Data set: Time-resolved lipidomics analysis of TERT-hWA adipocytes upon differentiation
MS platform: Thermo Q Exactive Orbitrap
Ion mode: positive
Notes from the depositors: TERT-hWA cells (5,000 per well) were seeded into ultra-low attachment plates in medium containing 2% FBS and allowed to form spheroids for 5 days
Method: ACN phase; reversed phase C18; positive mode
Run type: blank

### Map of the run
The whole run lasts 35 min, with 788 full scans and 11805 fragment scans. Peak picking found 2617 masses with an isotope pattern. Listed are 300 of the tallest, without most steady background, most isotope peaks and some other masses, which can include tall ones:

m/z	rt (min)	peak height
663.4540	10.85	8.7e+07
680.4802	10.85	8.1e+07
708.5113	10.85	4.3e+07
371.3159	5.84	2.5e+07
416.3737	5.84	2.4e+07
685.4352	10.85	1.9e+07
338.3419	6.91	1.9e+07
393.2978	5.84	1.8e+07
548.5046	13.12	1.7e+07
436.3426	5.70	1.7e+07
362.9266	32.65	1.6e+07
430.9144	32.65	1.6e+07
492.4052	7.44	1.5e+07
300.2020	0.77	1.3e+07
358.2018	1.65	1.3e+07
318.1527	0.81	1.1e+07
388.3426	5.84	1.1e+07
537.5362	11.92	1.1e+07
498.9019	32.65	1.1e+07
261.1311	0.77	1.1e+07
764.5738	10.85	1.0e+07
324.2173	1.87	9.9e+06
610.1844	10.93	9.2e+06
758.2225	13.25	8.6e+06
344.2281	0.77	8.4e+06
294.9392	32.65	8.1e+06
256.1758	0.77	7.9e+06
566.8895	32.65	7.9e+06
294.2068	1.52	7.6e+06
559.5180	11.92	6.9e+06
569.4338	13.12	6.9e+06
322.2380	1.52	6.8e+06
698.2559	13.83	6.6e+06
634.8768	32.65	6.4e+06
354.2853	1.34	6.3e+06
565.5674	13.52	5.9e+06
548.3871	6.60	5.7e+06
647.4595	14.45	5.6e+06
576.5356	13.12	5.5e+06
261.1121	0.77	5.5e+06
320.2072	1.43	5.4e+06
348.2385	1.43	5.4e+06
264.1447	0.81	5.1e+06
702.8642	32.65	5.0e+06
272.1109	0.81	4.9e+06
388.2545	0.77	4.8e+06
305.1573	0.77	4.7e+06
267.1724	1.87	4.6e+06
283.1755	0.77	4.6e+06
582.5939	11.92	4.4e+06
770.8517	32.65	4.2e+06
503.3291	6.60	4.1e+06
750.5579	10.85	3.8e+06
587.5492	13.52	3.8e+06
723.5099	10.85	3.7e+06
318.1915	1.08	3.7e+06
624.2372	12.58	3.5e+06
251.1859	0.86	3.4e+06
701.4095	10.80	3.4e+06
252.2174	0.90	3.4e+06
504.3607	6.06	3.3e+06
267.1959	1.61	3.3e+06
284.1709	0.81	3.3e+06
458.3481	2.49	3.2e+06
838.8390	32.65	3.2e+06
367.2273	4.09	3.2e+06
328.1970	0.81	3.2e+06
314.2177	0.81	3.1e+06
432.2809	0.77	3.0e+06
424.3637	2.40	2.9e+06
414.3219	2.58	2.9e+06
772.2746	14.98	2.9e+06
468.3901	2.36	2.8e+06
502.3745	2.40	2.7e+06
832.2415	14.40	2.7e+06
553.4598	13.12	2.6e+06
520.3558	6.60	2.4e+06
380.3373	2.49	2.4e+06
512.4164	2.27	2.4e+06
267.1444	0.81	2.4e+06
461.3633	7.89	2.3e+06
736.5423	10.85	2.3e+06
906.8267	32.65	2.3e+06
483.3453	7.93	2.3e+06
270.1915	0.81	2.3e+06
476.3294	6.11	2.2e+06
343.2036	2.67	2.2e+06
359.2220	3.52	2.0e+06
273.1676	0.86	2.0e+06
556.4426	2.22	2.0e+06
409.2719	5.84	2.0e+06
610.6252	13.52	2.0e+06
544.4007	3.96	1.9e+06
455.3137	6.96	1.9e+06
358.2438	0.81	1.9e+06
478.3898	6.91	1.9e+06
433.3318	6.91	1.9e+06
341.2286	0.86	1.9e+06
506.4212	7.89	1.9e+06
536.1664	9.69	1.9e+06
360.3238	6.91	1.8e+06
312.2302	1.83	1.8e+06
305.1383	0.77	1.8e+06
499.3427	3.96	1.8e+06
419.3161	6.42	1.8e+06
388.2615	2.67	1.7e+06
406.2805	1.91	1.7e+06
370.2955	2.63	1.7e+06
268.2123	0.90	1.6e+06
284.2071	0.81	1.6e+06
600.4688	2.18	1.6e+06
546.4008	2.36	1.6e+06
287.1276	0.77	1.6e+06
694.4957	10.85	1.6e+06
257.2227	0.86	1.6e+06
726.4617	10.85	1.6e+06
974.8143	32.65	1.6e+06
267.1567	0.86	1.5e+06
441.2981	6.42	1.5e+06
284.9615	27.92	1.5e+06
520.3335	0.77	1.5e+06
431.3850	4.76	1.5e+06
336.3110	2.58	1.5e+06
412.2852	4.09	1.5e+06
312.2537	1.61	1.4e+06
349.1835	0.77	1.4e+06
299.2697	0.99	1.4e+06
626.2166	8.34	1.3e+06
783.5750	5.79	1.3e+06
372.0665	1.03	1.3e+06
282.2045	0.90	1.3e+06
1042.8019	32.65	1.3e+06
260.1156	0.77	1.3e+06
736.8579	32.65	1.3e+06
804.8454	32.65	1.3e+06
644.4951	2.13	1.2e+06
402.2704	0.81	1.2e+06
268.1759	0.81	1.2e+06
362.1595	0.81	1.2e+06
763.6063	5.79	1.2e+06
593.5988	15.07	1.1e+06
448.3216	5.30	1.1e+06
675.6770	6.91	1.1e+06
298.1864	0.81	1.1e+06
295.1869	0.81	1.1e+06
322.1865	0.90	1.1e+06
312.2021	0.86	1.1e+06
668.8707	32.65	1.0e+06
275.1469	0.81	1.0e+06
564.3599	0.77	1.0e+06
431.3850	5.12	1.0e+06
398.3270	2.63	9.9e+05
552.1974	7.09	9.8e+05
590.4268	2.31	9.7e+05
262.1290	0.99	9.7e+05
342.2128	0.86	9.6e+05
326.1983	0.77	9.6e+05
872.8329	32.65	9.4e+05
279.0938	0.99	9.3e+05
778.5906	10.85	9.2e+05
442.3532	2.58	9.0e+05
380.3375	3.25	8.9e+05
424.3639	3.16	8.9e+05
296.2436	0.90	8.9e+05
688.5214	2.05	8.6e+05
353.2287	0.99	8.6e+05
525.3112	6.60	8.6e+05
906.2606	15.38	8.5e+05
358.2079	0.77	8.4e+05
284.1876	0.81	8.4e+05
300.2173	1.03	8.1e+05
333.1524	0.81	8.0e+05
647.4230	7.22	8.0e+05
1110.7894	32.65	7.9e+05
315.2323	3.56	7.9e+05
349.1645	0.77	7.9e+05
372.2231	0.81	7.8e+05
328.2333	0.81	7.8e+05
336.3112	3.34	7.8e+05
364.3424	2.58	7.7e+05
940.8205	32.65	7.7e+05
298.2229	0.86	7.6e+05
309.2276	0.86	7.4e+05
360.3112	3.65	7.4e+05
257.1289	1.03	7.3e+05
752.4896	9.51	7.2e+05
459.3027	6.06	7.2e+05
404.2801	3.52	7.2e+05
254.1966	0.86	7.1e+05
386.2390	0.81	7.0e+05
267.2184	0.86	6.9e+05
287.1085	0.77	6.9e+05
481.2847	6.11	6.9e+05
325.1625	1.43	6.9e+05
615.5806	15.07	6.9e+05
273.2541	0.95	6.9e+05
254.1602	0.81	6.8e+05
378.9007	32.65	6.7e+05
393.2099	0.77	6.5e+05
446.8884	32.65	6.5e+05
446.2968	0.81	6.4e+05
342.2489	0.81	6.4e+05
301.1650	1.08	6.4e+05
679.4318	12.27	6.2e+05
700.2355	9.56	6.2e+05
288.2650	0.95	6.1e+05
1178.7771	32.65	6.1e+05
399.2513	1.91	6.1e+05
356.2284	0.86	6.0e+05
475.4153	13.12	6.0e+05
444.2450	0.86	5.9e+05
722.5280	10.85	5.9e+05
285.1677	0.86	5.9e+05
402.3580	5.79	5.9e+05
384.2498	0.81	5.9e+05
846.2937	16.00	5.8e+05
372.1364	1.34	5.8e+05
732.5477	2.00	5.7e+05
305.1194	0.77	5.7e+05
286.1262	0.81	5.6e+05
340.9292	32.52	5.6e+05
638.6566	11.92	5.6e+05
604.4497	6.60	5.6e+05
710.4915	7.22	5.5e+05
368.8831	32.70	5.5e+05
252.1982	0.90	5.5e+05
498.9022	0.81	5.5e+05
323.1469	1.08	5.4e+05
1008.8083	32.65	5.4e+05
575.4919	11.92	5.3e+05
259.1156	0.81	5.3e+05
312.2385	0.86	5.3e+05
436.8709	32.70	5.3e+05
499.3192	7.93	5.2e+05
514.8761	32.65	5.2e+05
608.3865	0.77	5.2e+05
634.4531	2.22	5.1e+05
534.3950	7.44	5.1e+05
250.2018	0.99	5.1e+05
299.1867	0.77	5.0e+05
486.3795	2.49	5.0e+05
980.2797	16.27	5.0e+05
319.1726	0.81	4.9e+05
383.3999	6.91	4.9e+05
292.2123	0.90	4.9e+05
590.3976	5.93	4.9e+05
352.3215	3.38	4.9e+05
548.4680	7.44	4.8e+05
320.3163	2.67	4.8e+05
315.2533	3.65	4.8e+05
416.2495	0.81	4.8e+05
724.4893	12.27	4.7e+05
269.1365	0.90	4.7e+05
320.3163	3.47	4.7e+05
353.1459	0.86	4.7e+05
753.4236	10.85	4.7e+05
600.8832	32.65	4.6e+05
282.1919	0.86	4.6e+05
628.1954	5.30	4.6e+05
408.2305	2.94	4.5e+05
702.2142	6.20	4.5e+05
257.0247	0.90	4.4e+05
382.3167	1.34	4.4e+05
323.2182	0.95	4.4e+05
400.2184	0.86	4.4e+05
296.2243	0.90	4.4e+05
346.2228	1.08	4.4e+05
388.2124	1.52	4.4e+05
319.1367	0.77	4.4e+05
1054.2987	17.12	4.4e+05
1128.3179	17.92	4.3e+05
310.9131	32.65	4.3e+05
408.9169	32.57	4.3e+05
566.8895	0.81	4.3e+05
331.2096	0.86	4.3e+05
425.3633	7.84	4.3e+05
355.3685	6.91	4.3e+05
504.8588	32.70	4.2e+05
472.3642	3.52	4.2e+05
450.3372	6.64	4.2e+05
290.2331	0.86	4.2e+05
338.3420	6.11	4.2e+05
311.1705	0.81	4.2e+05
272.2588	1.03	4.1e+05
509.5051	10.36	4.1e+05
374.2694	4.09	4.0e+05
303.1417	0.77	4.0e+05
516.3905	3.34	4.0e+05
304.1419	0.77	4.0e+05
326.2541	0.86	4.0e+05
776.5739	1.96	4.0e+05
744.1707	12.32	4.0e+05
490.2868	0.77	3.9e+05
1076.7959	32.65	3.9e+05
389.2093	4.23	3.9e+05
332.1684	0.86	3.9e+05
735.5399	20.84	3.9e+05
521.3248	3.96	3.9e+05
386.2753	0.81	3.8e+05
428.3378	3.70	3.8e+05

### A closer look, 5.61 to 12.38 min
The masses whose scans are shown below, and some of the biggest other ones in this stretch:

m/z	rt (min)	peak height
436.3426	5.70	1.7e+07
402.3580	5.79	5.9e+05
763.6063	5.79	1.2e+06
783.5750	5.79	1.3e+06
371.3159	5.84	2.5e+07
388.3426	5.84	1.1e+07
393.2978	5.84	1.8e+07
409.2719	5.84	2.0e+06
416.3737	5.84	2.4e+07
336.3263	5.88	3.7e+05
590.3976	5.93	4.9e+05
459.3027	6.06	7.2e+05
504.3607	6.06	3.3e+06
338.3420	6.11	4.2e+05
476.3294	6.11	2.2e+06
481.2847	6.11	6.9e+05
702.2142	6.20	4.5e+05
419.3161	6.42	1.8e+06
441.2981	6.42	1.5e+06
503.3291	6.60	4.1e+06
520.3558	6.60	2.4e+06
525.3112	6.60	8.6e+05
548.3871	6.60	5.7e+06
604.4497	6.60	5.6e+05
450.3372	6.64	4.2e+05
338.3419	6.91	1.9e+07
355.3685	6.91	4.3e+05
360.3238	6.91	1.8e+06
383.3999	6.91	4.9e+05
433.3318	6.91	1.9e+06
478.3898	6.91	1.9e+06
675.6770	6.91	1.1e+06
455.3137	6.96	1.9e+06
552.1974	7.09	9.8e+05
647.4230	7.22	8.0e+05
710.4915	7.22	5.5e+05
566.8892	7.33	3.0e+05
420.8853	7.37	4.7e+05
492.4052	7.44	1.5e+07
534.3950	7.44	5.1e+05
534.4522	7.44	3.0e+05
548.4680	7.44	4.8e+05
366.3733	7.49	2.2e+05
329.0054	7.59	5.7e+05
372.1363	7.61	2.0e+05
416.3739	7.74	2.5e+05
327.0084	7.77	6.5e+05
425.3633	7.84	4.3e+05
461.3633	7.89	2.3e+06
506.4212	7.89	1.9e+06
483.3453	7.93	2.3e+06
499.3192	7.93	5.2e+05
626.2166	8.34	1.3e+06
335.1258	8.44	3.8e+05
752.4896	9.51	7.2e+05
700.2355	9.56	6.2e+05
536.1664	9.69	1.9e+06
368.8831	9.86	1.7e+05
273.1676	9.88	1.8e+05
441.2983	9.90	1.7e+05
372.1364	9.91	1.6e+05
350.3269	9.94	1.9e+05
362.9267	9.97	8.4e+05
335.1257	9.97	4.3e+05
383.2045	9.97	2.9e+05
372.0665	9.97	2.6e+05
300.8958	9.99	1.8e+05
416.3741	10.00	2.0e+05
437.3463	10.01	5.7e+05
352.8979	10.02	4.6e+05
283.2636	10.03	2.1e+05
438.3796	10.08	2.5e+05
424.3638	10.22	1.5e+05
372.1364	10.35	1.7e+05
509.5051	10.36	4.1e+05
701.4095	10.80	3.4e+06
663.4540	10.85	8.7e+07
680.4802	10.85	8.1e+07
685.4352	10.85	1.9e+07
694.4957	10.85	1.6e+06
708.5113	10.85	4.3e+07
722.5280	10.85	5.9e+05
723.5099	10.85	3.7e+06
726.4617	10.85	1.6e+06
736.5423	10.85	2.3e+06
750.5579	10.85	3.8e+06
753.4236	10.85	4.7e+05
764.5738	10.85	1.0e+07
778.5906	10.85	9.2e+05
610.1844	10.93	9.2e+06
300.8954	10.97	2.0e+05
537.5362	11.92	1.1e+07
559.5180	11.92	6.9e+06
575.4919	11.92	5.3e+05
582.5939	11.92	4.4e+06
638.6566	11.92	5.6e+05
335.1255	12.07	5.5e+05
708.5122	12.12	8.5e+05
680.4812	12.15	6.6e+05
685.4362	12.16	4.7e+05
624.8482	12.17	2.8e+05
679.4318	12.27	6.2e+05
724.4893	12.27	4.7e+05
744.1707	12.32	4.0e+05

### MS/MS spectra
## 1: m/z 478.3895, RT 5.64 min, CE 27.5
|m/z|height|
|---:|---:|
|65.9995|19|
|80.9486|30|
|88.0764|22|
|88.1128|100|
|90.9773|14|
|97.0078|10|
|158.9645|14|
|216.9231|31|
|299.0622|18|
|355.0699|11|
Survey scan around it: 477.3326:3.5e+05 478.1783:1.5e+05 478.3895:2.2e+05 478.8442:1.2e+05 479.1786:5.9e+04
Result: Tentative composition C29H52NO4+. This scan alone may not settle the call. Much of the strong signal is not assigned to this ion. The spectrum may be mixed.

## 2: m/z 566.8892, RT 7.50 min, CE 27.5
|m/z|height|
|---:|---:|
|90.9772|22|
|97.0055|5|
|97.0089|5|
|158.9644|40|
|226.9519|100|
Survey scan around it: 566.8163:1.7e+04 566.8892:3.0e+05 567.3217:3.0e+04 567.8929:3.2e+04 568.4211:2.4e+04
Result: Reads as salt cluster ion.

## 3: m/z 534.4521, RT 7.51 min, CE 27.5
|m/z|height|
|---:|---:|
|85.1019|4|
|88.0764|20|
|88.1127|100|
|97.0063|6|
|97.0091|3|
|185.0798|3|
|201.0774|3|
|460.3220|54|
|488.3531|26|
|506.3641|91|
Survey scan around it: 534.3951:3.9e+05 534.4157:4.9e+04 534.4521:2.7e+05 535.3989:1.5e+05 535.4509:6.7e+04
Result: Tentative composition C33H60NO4+. This scan alone may not settle the call. Much of the strong signal is not assigned to this ion. The spectrum may be mixed.

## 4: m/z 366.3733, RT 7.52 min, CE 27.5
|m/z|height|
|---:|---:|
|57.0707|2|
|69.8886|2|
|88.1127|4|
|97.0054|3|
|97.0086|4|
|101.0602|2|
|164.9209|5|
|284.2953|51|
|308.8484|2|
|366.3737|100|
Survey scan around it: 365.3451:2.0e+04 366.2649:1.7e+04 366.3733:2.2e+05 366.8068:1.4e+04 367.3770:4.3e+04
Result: Tentative formulas, best first: C24H48NO+ 0.62. The first would be C24H47NO as [M+H]+. Assuming C24H48NO+: fragments: 284.2953 C18H38NO+, 88.1127 C5H14N+.

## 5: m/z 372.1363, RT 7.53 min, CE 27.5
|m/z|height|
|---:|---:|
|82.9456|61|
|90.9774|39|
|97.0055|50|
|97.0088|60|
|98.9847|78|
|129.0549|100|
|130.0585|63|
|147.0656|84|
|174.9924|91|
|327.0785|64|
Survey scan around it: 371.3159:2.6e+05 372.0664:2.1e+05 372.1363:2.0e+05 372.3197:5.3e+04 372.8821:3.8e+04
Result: Neutral losses: C2H7N to 327.0785. Small ions: 147.0656 C6H11O4+, 129.0549 C6H9O3+. The spectrum may be mixed.

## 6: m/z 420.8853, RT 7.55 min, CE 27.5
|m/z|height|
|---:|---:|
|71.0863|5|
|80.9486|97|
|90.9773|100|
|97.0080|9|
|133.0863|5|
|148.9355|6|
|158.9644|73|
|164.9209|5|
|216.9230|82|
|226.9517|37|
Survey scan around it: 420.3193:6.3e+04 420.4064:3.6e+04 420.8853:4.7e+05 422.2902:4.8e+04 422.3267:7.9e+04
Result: Reads as inorganic or metal-containing ion.

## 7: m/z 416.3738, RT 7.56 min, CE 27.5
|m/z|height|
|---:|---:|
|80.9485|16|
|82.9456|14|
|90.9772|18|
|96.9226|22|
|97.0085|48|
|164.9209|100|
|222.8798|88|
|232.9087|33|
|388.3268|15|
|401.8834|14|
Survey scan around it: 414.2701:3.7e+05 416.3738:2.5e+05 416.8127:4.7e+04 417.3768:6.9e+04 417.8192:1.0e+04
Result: Tentative composition C24H50NO4+. This scan alone may not settle the call. Much of the strong signal is not assigned to this ion.

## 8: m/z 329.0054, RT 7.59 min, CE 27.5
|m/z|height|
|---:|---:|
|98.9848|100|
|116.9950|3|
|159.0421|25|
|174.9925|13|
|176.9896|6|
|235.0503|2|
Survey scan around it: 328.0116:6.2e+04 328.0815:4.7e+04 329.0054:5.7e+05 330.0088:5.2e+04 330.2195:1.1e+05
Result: Tentative composition C9H19Cl3O4P+. What was isolated is the M+2 isotope of that ion.

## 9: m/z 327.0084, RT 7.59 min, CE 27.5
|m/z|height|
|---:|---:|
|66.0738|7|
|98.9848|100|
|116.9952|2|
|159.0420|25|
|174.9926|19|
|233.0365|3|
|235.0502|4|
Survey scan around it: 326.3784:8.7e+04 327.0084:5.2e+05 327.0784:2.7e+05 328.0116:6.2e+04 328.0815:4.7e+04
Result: Tentative composition C9H19Cl3O4P+.

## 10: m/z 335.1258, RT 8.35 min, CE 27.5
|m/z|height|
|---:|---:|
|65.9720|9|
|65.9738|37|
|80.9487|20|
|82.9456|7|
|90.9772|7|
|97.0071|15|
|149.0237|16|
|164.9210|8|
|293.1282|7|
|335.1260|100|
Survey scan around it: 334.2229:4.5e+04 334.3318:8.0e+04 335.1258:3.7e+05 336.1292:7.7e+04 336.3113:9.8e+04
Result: Ion formula C19H20NaO4+; adduct and structure open. This ion alone may not settle the call.

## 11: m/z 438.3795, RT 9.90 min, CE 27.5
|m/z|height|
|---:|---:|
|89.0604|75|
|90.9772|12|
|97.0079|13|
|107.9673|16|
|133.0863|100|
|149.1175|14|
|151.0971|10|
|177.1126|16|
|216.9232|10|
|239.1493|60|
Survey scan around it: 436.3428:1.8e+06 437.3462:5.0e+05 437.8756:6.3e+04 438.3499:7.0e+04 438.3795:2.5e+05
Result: C23H52NO6+; most likely C23H48O6 as [M+NH4]+. No structure assigned. Likely class: Organooxygen compounds.
Possible structures for C23H48O6 [M+NH4]+ (probability):
  2-[2-[2-[2-(2-tridecoxyethoxy)ethoxy]ethoxy]ethoxy]ethanol, CCCCCCCCCCCCCOCCOCCOCCOCCOCCO (13%)
  CCCCCCCCCCCC(C)OCCOCCOCCOCCOCCO (in silico) (8%)
  CCCCCCCC(CCCCC)OCCOCCOCCOCCOCCO (3%)
  other (76%)

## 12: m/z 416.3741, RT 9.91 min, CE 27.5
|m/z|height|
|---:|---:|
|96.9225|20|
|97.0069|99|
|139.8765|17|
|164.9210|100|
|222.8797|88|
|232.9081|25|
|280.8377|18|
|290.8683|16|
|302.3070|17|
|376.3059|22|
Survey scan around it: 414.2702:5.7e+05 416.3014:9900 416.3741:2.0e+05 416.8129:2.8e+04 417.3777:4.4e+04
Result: Tentative composition C24H50NO4+. This scan alone may not settle the call. Much of the strong signal is not assigned to this ion.

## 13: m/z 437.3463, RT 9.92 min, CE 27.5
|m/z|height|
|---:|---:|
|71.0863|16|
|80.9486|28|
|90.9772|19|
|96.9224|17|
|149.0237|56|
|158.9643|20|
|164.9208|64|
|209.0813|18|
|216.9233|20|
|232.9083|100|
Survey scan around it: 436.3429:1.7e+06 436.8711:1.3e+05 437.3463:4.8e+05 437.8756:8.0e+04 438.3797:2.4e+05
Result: Ion formula C26H46NO4+; adduct and structure open. What was isolated is the M+1 isotope of that ion.

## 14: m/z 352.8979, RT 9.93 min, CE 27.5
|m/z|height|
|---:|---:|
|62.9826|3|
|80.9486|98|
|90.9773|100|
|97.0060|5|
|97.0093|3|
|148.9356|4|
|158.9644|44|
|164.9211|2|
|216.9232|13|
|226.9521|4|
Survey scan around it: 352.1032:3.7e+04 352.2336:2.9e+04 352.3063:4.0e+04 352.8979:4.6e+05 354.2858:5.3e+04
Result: Reads as inorganic or metal-containing ion.

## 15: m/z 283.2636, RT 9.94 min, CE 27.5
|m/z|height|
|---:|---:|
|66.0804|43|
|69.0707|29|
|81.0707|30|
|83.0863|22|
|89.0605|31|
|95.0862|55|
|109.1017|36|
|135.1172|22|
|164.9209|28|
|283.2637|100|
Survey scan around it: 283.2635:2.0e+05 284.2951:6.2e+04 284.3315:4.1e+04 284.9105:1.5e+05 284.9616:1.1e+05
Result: Fragments: 109.1017 C8H13+, 95.0862 C7H11+, 81.0707 C6H9+. C18H35O2+; most likely C18H34O2 as [M+H]+. No structure assigned.

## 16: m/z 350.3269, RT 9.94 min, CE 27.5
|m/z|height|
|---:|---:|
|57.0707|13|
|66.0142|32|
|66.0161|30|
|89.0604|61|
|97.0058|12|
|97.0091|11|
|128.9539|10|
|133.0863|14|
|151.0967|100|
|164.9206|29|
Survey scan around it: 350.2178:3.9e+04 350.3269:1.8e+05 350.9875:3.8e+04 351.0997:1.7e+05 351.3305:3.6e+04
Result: Assigned ions: 151.0967 C6H15O4+, 57.0707 C4H9+. C19H44NO4+; most likely C19H40O4 as [M+NH4]+. No structure assigned. Likely class: Organooxygen compounds.
Possible structures for C19H40O4 [M+NH4]+ (probability):
  2-[2-(2-tridecoxyethoxy)ethoxy]ethanol, CCCCCCCCCCCCCOCCOCCOCCO (49%)
  2-[2-(2-tridecan-2-yloxyethoxy)ethoxy]ethanol, CCCCCCCCCCCC(C)OCCOCCOCCO (5%)
  other (46%)

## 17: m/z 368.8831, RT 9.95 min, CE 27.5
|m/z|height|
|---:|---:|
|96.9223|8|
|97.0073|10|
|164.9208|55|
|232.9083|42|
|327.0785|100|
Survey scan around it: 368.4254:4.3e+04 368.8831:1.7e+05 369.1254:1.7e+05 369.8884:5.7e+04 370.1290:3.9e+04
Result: Reads as inorganic or metal-containing ion. The spectrum may be mixed.

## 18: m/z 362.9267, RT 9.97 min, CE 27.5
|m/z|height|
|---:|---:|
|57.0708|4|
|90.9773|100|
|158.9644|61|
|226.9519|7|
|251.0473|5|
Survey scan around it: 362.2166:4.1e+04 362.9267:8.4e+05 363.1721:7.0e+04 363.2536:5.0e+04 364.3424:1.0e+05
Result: Reads as salt cluster ion.

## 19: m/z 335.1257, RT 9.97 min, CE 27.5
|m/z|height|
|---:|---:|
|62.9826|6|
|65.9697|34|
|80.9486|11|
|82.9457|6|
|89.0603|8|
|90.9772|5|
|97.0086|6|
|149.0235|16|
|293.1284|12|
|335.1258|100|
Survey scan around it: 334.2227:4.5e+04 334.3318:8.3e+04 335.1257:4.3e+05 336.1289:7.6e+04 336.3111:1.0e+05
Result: Ion formula C19H20NaO4+; adduct and structure open. This ion alone may not settle the call.

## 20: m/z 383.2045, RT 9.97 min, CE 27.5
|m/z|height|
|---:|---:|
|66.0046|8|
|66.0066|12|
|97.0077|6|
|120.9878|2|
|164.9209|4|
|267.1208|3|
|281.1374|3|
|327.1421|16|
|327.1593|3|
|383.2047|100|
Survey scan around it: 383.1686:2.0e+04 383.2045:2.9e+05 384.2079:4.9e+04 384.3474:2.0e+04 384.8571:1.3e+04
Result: Neutral losses: C4H8 to 327.1421. [M+Na]+ of C18H32O7; probably Tributyl citrate, CCCCOC(=O)CC(O)(CC(=O)OCCCC)C(=O)OCCCC or a near isomer.

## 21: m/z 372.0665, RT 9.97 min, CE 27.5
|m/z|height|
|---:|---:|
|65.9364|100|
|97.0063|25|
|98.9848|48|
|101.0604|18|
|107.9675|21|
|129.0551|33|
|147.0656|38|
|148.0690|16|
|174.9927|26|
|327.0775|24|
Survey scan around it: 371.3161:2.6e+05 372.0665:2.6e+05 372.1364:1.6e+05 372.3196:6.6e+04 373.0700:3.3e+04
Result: Small ions: 147.0656 C6H11O4+, 129.0551 C6H9O3+, 101.0604 C5H9O2+. The spectrum may be mixed.

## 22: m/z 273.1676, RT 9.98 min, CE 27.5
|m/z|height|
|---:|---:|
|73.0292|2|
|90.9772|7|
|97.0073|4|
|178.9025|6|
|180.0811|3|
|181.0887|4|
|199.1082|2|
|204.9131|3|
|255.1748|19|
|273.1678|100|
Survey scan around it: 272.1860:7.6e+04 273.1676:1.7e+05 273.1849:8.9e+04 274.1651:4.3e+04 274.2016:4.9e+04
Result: Ion formula C12H26NaO5+; adduct and structure open. This ion alone may not settle the call. The spectrum may be mixed.

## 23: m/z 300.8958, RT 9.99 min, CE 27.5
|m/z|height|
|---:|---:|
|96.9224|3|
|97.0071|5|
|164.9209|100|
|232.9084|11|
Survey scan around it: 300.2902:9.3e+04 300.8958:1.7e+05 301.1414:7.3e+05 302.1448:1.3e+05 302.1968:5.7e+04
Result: Reads as inorganic or metal-containing ion. The spectrum may be mixed.

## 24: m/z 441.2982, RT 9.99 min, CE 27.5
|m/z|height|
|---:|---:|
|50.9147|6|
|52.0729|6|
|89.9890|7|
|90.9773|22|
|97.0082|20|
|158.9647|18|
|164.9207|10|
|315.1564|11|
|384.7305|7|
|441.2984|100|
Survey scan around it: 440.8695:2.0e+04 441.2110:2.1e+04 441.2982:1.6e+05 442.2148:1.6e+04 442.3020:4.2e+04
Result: Ion formula C26H42NaO4+; adduct and structure open.

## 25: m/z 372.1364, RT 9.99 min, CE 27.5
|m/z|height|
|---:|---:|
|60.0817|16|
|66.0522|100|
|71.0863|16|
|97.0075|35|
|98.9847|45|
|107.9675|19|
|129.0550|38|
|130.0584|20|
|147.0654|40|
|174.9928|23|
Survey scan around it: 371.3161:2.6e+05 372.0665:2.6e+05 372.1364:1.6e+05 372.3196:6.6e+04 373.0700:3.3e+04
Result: Small ions: 147.0654 C6H11O4+, 129.0550 C6H9O3+. The spectrum may be mixed.

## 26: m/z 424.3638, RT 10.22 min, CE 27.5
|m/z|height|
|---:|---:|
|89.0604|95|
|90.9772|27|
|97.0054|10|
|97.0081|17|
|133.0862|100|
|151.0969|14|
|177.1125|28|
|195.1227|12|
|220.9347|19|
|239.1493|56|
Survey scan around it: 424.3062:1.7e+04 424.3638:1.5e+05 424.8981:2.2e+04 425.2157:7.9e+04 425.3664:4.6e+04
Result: Assigned product ions: 239.1493 C10H23O6+, 151.0969 C6H15O4+. [M+NH4]+ of C22H46O6; probably Laureth-5, CCCCCCCCCCCCOCCOCCOCCOCCOCCO or a near isomer. Likely class: Organooxygen compounds.
Possible structures for C22H46O6 [M+NH4]+ (probability):
  Laureth-5, CCCCCCCCCCCCOCCOCCOCCOCCOCCO (48%)
  CCCCCCCCCCC(C)OCCOCCOCCOCCOCCO (17%)
  CCCCCCCCCC(CC)OCCOCCOCCOCCOCCO (9%)
  CCCCCCCC(CCCC)OCCOCCOCCOCCOCCO (4%)
  other (22%)

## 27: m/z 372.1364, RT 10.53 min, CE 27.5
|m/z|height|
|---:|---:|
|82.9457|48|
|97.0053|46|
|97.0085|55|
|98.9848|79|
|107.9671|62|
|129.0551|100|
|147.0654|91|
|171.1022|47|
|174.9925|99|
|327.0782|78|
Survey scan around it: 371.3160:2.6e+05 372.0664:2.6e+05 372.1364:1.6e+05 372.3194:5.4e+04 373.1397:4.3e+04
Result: Neutral losses: C2H7N to 327.0782. Small ions: 171.1022 C9H15O3+, 147.0654 C6H11O4+, 129.0551 C6H9O3+. The spectrum may be mixed.

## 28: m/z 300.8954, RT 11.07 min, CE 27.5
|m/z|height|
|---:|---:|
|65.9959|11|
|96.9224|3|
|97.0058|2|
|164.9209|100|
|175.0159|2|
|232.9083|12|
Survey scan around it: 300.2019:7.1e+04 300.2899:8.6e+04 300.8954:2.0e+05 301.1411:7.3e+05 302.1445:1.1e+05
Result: Reads as inorganic or metal-containing ion. The spectrum may be mixed.

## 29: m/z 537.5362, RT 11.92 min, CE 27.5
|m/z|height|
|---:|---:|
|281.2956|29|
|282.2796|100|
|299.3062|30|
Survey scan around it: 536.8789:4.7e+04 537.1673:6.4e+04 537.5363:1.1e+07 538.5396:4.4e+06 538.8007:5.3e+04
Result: Fragments: 299.3062 C18H39N2O+, 282.2796 C18H36NO+, 281.2956 C18H37N2+. [M+H]+ of C34H68N2O2; probably N-[2-(hexadecanoylamino)ethyl]hexadecanamide, CCCCCCCCCCCCCCCC(=O)NCCNC(=O)CCCCCCCCCCCCCCC or a near isomer. Likely class: Fatty Acyls.

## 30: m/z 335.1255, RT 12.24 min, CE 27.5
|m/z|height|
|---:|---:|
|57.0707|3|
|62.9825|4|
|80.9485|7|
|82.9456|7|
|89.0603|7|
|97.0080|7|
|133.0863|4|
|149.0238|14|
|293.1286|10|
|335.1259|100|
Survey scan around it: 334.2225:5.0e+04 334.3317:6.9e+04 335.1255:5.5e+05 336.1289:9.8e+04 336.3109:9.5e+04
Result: Ion formula C19H20NaO4+; adduct and structure open. This ion alone may not settle the call.

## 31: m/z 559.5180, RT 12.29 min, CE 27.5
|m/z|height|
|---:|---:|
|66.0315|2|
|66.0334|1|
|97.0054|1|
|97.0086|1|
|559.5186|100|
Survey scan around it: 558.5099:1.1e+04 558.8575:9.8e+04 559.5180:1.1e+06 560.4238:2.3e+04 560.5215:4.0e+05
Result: This mass peaks at the same time as that of scan 29, and together they fit one molecule, C34H68N2O2, as [M+H]+ there and [M+Na]+ here. Tentatively N-[2-(hexadecanoylamino)ethyl]hexadecanamide, CCCCCCCCCCCCCCCC(=O)NCCNC(=O)CCCCCCCCCCCCCCC or a related isomer (C34H68N2O2, [M+Na]+). Likely class: Fatty Acyls. This ion alone may not settle the call.

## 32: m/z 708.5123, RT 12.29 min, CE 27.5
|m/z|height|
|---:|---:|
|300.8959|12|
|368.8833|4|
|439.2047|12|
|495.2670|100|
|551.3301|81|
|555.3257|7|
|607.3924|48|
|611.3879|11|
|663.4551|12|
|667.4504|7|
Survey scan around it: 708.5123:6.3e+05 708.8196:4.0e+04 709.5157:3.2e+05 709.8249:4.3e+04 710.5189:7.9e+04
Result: Neutral losses: C2H7N to 663.4551. Tentative formulas, best first: C44H71NO4P+ 0.28.

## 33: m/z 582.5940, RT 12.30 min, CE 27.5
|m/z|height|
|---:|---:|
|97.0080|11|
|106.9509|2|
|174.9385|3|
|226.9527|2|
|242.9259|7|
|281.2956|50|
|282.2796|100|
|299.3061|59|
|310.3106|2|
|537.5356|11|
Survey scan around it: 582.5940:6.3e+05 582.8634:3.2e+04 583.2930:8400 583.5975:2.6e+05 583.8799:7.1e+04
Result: Neutral losses: C2H7N to 537.5356. Assigned product ions: 299.3061 C18H39N2O+, 282.2796 C18H36NO+. Tentatively N-[2-(hexadecanoylamino)ethyl]octadecanamide, CCCCCCCCCCCCCCCCCC(=O)NCCNC(=O)CCCCCCCCCCCCCCC or a related isomer (C36H72N2O2, [M+NH4]+).

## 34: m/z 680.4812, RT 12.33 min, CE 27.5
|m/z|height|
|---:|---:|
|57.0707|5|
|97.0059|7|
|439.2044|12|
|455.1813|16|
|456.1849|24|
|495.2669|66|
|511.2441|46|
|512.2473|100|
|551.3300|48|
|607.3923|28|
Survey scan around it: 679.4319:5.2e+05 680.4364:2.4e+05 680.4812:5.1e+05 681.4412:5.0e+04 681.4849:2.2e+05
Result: Assigned product ions: 607.3923 C38H56O4P+, 551.3300 C34H48O4P+, 495.2669 C30H40O4P+, 439.2044 C26H32O4P+, 97.0059 CH6O3P+, 57.0707 C4H9+. Tentative composition C42H67NO4P+. Much of the strong signal is not assigned to this ion.

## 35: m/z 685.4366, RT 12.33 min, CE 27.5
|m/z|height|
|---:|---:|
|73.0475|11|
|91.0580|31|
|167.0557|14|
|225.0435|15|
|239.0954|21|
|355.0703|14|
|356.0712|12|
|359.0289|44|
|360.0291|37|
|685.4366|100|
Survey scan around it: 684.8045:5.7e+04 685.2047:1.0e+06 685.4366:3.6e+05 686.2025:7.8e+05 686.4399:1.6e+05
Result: Ion formula C42H63NaO4P+; adduct and structure open. This ion alone may not settle the call. The spectrum may be mixed.

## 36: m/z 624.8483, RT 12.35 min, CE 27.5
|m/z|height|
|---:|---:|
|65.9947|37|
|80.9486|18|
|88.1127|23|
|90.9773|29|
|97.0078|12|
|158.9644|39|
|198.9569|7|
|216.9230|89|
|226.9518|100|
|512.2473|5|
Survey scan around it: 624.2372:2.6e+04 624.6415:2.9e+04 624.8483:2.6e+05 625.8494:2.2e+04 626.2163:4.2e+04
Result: Reads as inorganic or metal-containing ion.

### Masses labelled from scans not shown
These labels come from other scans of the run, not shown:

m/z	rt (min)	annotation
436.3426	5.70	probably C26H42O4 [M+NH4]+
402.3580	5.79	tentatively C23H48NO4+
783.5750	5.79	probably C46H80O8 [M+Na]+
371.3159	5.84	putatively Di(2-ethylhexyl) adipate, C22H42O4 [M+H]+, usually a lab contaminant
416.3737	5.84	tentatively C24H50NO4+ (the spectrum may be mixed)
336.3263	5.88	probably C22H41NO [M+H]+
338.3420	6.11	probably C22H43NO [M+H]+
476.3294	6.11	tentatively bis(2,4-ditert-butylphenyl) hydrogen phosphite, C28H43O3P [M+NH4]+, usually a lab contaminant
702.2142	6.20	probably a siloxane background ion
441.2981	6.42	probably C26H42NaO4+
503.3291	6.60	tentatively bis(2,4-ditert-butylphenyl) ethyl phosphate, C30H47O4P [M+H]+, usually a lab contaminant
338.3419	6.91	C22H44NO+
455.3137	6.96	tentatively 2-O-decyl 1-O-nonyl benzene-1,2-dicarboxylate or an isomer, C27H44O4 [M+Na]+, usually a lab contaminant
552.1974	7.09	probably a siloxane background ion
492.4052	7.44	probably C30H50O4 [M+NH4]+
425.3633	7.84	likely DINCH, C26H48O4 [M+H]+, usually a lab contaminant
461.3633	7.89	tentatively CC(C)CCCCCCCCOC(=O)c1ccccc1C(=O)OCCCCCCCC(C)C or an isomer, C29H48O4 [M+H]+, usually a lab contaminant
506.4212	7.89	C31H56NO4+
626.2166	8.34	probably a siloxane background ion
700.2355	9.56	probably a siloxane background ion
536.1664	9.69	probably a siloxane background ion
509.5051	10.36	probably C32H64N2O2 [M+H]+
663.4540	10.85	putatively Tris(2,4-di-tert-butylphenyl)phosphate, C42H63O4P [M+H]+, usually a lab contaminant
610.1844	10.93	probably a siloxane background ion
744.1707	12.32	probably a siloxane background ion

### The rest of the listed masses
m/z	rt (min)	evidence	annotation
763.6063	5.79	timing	probably [2M+Na]+ of the molecule that gives 371.3159 (putatively Di(2-ethylhexyl) adipate), usually a lab contaminant
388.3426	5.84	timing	probably [M+NH4]+ of the molecule that gives 371.3159 (putatively Di(2-ethylhexyl) adipate), usually a lab contaminant
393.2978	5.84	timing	probably [M+Na]+ of the molecule that gives 371.3159 (putatively Di(2-ethylhexyl) adipate), usually a lab contaminant
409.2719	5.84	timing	probably [M+K]+ of the molecule that gives 371.3159 (putatively Di(2-ethylhexyl) adipate), usually a lab contaminant
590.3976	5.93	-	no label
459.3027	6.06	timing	probably [M+H]+ of the molecule that gives 476.3294 (C28H43O3P), usually a lab contaminant
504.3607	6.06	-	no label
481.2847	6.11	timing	probably [M+Na]+ of the molecule that gives 476.3294 (C28H43O3P), usually a lab contaminant
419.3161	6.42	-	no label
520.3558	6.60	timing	probably [M+NH4]+ of the molecule that gives 503.3291 (tentatively bis(2,4-ditert-butylphenyl) ethyl phosphate), usually a lab contaminant
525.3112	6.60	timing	probably [M+Na]+ of the molecule that gives 503.3291 (tentatively bis(2,4-ditert-butylphenyl) ethyl phosphate), usually a lab contaminant
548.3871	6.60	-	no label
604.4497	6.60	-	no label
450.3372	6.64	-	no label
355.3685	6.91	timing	probably [M+NH4]+ of the molecule that gives 338.3419 (C22H43NO)
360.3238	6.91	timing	probably [M+Na]+ of the molecule that gives 338.3419 (C22H43NO)
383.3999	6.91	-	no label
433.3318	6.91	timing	probably [M+H]+ of the molecule that gives 455.3137 (C27H44O4), usually a lab contaminant
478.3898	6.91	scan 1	tentatively C29H52NO4+ (the spectrum may be mixed)
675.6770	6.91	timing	probably [2M+H]+ of the molecule that gives 338.3419 (C22H43NO)
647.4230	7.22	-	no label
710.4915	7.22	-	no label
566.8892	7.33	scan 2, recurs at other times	probably a salt cluster ion (perhaps background, or a peak's tail)
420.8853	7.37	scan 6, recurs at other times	probably an inorganic or metal-containing ion (perhaps background, or a peak's tail)
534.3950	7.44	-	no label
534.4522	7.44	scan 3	tentatively C33H60NO4+ (the spectrum may be mixed)
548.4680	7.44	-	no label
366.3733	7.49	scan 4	no label
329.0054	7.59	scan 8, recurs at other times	perhaps an isotope peak of C9H19Cl3O4P+ (perhaps background, or a peak's tail)
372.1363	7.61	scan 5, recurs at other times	no label (perhaps background, or a peak's tail)
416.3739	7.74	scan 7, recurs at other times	tentatively C24H50NO4+ (the spectrum may be mixed) (perhaps background, or a peak's tail)
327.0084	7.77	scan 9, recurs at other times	tentatively C9H19Cl3O4P+ (perhaps background, or a peak's tail)
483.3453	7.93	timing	probably [M+Na]+ of the molecule that gives 461.3633 (C29H48O4), usually a lab contaminant
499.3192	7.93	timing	probably [M+K]+ of the molecule that gives 461.3633 (C29H48O4), usually a lab contaminant
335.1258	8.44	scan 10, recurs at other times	probably C19H20NaO4+ (perhaps background, or a peak's tail)
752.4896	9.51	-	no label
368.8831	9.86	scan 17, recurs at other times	probably an inorganic or metal-containing ion (perhaps background, or a peak's tail)
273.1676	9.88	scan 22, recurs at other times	probably C12H26NaO5+ (the spectrum may be mixed) (perhaps background, or a peak's tail)
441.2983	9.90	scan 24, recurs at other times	probably C26H42NaO4+ (perhaps background, or a peak's tail)
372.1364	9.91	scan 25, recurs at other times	no label (perhaps background, or a peak's tail)
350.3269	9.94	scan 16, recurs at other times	probably C19H40O4 [M+NH4]+ (perhaps background, or a peak's tail)
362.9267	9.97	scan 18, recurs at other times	probably a salt cluster ion (perhaps background, or a peak's tail)
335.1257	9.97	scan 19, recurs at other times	probably C19H20NaO4+ (perhaps background, or a peak's tail)
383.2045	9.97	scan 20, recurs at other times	likely Tributyl citrate or an isomer, C18H32O7 [M+Na]+, usually a lab contaminant (perhaps background, or a peak's tail)
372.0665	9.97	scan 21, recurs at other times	no label (perhaps background, or a peak's tail)
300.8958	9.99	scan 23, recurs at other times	probably an inorganic or metal-containing ion (perhaps background, or a peak's tail)
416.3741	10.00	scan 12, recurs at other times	tentatively C24H50NO4+ (the spectrum may be mixed) (perhaps background, or a peak's tail)
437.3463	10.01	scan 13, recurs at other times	perhaps an isotope peak of C26H46NO4+ (perhaps background, or a peak's tail)
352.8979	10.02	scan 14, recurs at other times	probably an inorganic or metal-containing ion (perhaps background, or a peak's tail)
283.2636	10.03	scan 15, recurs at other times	probably C18H34O2 [M+H]+ (perhaps background, or a peak's tail)
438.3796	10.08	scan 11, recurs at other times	probably C23H48O6 [M+NH4]+ (perhaps background, or a peak's tail)
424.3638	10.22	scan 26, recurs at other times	likely Laureth-5 or an isomer, C22H46O6 [M+NH4]+, usually a lab contaminant (perhaps background, or a peak's tail)
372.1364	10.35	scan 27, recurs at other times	no label (perhaps background, or a peak's tail)
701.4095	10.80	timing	probably [M+K]+ of the molecule that gives 663.4540 (putatively Tris(2,4-di-tert-butylphenyl)phosphate), usually a lab contaminant
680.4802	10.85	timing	probably [M+NH4]+ of the molecule that gives 663.4540 (putatively Tris(2,4-di-tert-butylphenyl)phosphate), usually a lab contaminant
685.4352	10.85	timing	probably [M+Na]+ of the molecule that gives 663.4540 (putatively Tris(2,4-di-tert-butylphenyl)phosphate), usually a lab contaminant
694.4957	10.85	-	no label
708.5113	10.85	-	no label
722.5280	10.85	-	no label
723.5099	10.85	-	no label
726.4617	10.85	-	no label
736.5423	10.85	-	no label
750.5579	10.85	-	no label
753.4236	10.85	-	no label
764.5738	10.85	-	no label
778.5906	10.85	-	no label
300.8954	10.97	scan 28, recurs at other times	probably an inorganic or metal-containing ion (perhaps background, or a peak's tail)
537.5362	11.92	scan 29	likely N-[2-(hexadecanoylamino)ethyl]hexadecanamide or an isomer, C34H68N2O2 [M+H]+, usually a lab contaminant
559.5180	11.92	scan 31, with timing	probably [M+Na]+ of the molecule that gives 537.5362 (likely N-[2-(hexadecanoylamino)ethyl]hexadecanamide or an isomer), usually a lab contaminant
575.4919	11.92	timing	probably [M+K]+ of the molecule that gives 537.5362 (likely N-[2-(hexadecanoylamino)ethyl]hexadecanamide or an isomer), usually a lab contaminant
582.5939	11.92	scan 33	tentatively N-[2-(hexadecanoylamino)ethyl]octadecanamide or an isomer, C36H72N2O2 [M+NH4]+, usually a lab contaminant
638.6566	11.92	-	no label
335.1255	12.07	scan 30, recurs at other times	probably C19H20NaO4+ (perhaps background, or a peak's tail)
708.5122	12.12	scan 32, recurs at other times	no label (perhaps background, or a peak's tail)
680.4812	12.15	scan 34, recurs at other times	tentatively C42H67NO4P+ (the spectrum may be mixed) (perhaps background, or a peak's tail)
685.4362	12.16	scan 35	probably C42H63NaO4P+ (the spectrum may be mixed)
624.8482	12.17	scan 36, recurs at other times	probably an inorganic or metal-containing ion (perhaps background, or a peak's tail)
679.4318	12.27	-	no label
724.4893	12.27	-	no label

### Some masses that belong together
- At 5.84 min, 5 masses probably come from one molecule, putatively Di(2-ethylhexyl) adipate (C22H42O4), usually a lab contaminant: 371.3159 [M+H]+, 393.2978 [M+Na]+, 388.3426 [M+NH4]+, 409.2719 [M+K]+ and 763.6063 [2M+Na]+.
- At 6.11 min, 3 masses probably come from one molecule, tentatively bis(2,4-ditert-butylphenyl) hydrogen phosphite (C28H43O3P), usually a lab contaminant: 476.3294 [M+NH4]+, 459.3027 [M+H]+ and 481.2847 [M+Na]+.
- At 6.60 min, 3 masses probably come from one molecule, tentatively bis(2,4-ditert-butylphenyl) ethyl phosphate (C30H47O4P), usually a lab contaminant: 503.3291 [M+H]+, 525.3112 [M+Na]+ and 520.3558 [M+NH4]+.
- At 6.91 min, 4 masses probably come from one molecule, C22H43NO: 338.3419 [M+H]+, 360.3238 [M+Na]+, 355.3685 [M+NH4]+ and 675.6770 [2M+H]+.
- At 6.96 min, 2 masses probably come from one molecule, tentatively 2-O-decyl 1-O-nonyl benzene-1,2-dicarboxylate or an isomer (C27H44O4), usually a lab contaminant: 455.3137 [M+Na]+ and 433.3318 [M+H]+.
- At 7.89 min, 3 masses probably come from one molecule, tentatively CC(C)CCCCCCCCOC(=O)c1ccccc1C(=O)OCCCCCCCC(C)C or an isomer (C29H48O4), usually a lab contaminant: 461.3633 [M+H]+, 483.3453 [M+Na]+ and 499.3192 [M+K]+.
- At 10.85 min, 4 masses probably come from one molecule, putatively Tris(2,4-di-tert-butylphenyl)phosphate (C42H63O4P), usually a lab contaminant: 663.4540 [M+H]+, 685.4352 [M+Na]+, 680.4802 [M+NH4]+ and 701.4095 [M+K]+.
- At 11.92 min, 3 masses probably come from one molecule, likely N-[2-(hexadecanoylamino)ethyl]hexadecanamide or an isomer (C34H68N2O2), usually a lab contaminant: 537.5362 [M+H]+, 559.5180 [M+Na]+ and 575.4919 [M+K]+.